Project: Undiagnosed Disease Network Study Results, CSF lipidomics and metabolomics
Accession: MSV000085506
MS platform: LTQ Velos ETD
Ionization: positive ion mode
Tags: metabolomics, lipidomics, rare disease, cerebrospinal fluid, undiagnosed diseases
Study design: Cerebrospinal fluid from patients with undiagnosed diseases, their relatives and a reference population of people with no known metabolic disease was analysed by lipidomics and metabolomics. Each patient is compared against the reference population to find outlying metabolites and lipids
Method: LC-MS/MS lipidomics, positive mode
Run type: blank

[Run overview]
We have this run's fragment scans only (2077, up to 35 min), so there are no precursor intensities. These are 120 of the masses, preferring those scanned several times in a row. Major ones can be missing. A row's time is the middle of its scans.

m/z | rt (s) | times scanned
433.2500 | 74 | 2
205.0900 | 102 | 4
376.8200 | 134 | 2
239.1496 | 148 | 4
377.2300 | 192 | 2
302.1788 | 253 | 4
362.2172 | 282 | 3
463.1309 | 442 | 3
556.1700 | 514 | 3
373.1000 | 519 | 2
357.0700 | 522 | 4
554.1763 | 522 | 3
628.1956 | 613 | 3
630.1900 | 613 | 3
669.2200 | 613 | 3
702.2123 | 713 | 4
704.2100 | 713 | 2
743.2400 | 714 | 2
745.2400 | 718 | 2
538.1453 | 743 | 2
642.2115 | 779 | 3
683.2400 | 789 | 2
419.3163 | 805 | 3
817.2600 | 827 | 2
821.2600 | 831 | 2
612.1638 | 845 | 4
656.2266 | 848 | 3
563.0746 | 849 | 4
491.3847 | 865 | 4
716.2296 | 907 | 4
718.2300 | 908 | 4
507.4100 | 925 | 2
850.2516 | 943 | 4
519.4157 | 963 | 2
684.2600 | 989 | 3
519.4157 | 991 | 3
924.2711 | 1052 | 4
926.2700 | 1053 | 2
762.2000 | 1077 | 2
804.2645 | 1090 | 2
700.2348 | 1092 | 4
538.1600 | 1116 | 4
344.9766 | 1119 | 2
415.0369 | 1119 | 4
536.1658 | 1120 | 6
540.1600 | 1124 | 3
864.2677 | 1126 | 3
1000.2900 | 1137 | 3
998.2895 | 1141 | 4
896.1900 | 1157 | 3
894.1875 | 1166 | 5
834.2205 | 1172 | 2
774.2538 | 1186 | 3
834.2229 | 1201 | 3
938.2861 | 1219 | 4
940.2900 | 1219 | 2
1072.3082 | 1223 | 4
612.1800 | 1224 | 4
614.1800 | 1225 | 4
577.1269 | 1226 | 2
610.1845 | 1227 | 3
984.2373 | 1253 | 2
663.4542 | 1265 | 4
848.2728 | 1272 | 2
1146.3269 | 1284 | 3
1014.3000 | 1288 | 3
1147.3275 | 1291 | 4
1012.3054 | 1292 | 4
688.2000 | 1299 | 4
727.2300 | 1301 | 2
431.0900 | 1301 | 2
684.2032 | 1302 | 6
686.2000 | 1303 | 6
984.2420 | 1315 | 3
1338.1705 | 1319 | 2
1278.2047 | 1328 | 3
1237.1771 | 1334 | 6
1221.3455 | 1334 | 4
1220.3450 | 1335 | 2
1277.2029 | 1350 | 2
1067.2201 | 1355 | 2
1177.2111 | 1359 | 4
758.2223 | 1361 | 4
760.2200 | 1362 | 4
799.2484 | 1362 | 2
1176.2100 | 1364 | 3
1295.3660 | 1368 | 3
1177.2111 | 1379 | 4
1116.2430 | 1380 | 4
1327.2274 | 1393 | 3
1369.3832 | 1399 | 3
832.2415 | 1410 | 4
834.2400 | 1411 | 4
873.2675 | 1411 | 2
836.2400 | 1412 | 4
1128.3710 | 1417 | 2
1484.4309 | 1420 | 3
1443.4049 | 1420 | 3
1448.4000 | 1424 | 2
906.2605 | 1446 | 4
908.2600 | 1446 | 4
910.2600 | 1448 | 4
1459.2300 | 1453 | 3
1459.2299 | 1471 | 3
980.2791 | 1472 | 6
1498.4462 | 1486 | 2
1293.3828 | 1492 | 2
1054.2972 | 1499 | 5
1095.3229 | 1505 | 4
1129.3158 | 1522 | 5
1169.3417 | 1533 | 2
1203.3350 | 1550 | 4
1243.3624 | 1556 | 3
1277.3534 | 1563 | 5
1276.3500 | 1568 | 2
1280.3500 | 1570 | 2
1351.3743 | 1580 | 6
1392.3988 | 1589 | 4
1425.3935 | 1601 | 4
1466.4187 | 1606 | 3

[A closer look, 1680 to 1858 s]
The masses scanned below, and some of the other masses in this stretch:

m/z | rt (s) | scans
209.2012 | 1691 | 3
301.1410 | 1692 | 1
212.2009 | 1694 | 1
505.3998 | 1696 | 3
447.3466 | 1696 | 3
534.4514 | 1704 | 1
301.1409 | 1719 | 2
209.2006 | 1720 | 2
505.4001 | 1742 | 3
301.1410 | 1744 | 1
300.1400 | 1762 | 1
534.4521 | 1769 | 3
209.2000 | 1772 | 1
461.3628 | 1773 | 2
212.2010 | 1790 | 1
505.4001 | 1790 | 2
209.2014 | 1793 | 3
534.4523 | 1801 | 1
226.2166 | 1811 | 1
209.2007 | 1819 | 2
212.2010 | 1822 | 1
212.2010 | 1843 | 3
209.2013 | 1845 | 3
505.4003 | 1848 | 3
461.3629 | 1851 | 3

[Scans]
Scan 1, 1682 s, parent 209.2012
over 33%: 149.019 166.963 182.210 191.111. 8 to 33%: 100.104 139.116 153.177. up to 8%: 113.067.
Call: Composition C13H25N2+; not identified further. This scan alone may not settle the call. Much of the strong signal is not assigned to this ion.

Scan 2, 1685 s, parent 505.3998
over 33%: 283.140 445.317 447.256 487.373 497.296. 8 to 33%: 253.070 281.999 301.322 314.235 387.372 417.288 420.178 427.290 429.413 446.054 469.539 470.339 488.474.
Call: Composition C30H53N2O4+; not identified further. This scan alone may not settle the call.

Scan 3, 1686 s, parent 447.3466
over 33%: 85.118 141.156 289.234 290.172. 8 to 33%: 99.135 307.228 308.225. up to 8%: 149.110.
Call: Best ion formula, uncertain: C28H47O4+. This scan alone may not settle the call. Much of the strong signal is not assigned to this ion.

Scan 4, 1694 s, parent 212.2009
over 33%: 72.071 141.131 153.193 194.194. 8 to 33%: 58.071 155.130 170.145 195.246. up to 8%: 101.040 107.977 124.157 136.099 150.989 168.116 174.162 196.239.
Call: Best ion formula, uncertain: C13H26NO+. This scan alone may not settle the call. Much of the strong signal is not assigned to this ion.

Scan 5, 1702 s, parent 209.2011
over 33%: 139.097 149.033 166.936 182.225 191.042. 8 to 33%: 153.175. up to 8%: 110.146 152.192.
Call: Composition C13H25N2+; not identified further. This scan alone may not settle the call. Much of the strong signal is not assigned to this ion.

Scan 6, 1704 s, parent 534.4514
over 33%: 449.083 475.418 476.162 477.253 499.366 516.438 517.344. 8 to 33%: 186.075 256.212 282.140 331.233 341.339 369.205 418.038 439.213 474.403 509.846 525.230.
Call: Best ion formula, uncertain: C33H60NO4+.

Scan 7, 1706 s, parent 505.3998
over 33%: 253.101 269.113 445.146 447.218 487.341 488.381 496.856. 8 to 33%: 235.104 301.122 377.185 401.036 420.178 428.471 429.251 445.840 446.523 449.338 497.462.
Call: Best ion formula, uncertain: C30H53N2O4+. This scan alone may not settle the call. Much of the strong signal is not assigned to this ion.

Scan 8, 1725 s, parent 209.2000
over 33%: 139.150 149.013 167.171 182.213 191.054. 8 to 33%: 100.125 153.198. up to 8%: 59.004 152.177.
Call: Best ion formula, uncertain: C13H25N2+. This scan alone may not settle the call. Much of the strong signal is not assigned to this ion.

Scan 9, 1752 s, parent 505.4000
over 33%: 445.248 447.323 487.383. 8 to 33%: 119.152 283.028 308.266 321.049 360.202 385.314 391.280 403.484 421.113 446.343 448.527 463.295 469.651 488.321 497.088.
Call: Best ion formula, uncertain: C30H53N2O4+. This scan alone may not settle the call.

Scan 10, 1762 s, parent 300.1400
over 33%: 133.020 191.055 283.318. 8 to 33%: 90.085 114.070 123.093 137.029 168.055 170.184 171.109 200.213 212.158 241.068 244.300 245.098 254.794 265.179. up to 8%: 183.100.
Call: Losses from the precursor: C3H9N to 241.068. Low-mass fragments fit 123.093 C7H11N2+.

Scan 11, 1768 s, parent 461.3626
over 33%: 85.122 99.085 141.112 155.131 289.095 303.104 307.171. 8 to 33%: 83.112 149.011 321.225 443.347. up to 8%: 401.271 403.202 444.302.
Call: Best ion formula, uncertain: C29H49O4+. This ion alone may not settle the call. Much of the strong signal is not assigned to this ion.

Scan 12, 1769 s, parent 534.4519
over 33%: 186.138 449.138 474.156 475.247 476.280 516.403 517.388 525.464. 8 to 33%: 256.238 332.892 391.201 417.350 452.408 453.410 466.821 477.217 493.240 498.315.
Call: Best ion formula, uncertain: C33H60NO4+. This scan alone may not settle the call. Much of the strong signal is not assigned to this ion.

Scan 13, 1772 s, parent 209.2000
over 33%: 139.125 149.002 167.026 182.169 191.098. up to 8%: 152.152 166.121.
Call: Best ion formula, uncertain: C13H25N2+. This scan alone may not settle the call. Much of the strong signal is not assigned to this ion.

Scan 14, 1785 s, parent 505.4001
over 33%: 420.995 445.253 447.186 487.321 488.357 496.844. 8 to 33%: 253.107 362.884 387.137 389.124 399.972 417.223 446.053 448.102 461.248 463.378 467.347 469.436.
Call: Best ion formula, uncertain: C30H53N2O4+. This scan alone may not settle the call. Much of the strong signal is not assigned to this ion.

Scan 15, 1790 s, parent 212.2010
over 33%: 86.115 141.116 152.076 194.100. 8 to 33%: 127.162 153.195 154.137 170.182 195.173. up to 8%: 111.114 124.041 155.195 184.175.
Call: Best ion formula, uncertain: C13H26NO+. This scan alone may not settle the call. Much of the strong signal is not assigned to this ion.

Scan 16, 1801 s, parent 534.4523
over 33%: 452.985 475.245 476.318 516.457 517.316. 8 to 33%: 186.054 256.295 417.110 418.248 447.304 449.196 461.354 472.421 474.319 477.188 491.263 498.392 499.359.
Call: Best ion formula, uncertain: C33H60NO4+. This scan alone may not settle the call. Much of the strong signal is not assigned to this ion.

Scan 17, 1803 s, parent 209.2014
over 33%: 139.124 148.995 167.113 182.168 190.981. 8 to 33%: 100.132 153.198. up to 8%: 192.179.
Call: Composition C13H25N2+; not identified further. This scan alone may not settle the call. Much of the strong signal is not assigned to this ion.

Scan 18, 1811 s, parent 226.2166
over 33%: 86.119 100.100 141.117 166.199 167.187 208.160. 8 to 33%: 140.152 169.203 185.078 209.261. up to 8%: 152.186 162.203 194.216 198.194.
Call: Best ion formula, uncertain: C14H28NO+. This scan alone may not settle the call. Much of the strong signal is not assigned to this ion.

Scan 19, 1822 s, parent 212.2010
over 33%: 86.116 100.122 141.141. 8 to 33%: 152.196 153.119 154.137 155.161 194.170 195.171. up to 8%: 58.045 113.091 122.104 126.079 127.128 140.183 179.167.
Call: Best ion formula, uncertain: C13H26NO+. Much of the strong signal is not assigned to this ion.

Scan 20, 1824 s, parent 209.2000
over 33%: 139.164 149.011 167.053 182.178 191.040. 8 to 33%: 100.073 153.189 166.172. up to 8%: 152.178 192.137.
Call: Reads as siloxane background ion. This scan alone may not settle the call. Estimated probability 0.93.

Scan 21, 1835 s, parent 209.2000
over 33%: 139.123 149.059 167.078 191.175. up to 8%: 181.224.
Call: Reads as siloxane background ion. This scan alone may not settle the call. Estimated probability 0.93.

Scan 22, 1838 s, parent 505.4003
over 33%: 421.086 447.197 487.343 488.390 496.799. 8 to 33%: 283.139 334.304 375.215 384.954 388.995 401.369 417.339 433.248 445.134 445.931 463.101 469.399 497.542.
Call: Best ion formula, uncertain: C30H53N2O4+. This scan alone may not settle the call. Much of the strong signal is not assigned to this ion.

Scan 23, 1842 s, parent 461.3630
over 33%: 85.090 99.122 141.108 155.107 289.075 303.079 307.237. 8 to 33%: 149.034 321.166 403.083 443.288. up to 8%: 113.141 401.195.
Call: Best ion formula, uncertain: C29H49O4+. This ion alone may not settle the call. Much of the strong signal is not assigned to this ion.

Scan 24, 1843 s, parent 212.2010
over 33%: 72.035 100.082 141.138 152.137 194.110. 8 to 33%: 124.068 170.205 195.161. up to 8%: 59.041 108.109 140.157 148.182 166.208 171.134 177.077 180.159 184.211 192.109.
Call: Best ion formula, uncertain: C13H26NO+. Much of the strong signal is not assigned to this ion.

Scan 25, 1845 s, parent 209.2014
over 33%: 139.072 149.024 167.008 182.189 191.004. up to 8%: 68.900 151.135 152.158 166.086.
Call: Reads as siloxane background ion. This scan alone may not settle the call. Estimated probability 0.93.

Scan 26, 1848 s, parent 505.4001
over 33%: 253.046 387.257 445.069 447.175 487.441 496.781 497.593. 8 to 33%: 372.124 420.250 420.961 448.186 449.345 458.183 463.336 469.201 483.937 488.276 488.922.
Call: Best ion formula, uncertain: C30H53N2O4+. This scan alone may not settle the call. Much of the strong signal is not assigned to this ion.

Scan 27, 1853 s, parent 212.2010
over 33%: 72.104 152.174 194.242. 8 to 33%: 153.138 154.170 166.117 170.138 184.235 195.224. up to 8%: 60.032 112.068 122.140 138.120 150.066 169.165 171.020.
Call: Best ion formula, uncertain: C13H26NO+. Much of the strong signal is not assigned to this ion.

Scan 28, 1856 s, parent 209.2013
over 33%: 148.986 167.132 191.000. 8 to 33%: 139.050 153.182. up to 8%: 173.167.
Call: Reads as siloxane background ion. This scan alone may not settle the call. Estimated probability 0.93.

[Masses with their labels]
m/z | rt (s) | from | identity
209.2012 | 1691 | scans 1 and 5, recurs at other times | probably C13H25N2+ (the spectrum may be mixed) (perhaps background, or a peak's tail)
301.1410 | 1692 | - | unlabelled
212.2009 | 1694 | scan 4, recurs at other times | tentatively C13H26NO+ (the spectrum may be mixed) (perhaps background, or a peak's tail)
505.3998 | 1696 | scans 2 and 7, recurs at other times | probably C30H53N2O4+ (perhaps background, or a peak's tail)
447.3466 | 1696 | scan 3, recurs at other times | tentatively C28H47O4+ (the spectrum may be mixed) (perhaps background, or a peak's tail)
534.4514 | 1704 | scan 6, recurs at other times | tentatively C33H60NO4+ (perhaps background, or a peak's tail)
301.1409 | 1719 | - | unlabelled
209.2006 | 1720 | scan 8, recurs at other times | tentatively C13H25N2+ (the spectrum may be mixed) (perhaps background, or a peak's tail)
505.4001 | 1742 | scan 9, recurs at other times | tentatively C30H53N2O4+ (perhaps background, or a peak's tail)
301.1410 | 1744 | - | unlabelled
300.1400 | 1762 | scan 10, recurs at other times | unlabelled (perhaps background, or a peak's tail)
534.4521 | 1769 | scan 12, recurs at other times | tentatively C33H60NO4+ (the spectrum may be mixed) (perhaps background, or a peak's tail)
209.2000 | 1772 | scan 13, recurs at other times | tentatively C13H25N2+ (the spectrum may be mixed) (perhaps background, or a peak's tail)
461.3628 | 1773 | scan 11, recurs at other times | tentatively C29H49O4+ (the spectrum may be mixed) (perhaps background, or a peak's tail)
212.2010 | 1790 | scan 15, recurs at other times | tentatively C13H26NO+ (the spectrum may be mixed) (perhaps background, or a peak's tail)
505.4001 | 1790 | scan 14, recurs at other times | tentatively C30H53N2O4+ (the spectrum may be mixed) (perhaps background, or a peak's tail)
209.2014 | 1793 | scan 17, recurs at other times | probably C13H25N2+ (the spectrum may be mixed) (perhaps background, or a peak's tail)
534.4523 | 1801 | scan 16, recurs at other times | tentatively C33H60NO4+ (the spectrum may be mixed) (perhaps background, or a peak's tail)
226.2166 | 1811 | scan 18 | tentatively C14H28NO+ (the spectrum may be mixed)
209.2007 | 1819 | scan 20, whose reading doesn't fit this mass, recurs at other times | unlabelled (perhaps background, or a peak's tail)
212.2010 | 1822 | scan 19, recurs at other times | tentatively C13H26NO+ (the spectrum may be mixed) (perhaps background, or a peak's tail)
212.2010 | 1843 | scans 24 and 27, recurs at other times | tentatively C13H26NO+ (the spectrum may be mixed) (perhaps background, or a peak's tail)
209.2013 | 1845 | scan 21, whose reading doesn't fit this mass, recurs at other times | unlabelled (perhaps background, or a peak's tail)
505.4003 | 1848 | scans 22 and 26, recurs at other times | tentatively C30H53N2O4+ (the spectrum may be mixed) (perhaps background, or a peak's tail)
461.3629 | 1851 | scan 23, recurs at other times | tentatively C29H49O4+ (the spectrum may be mixed) (perhaps background, or a peak's tail)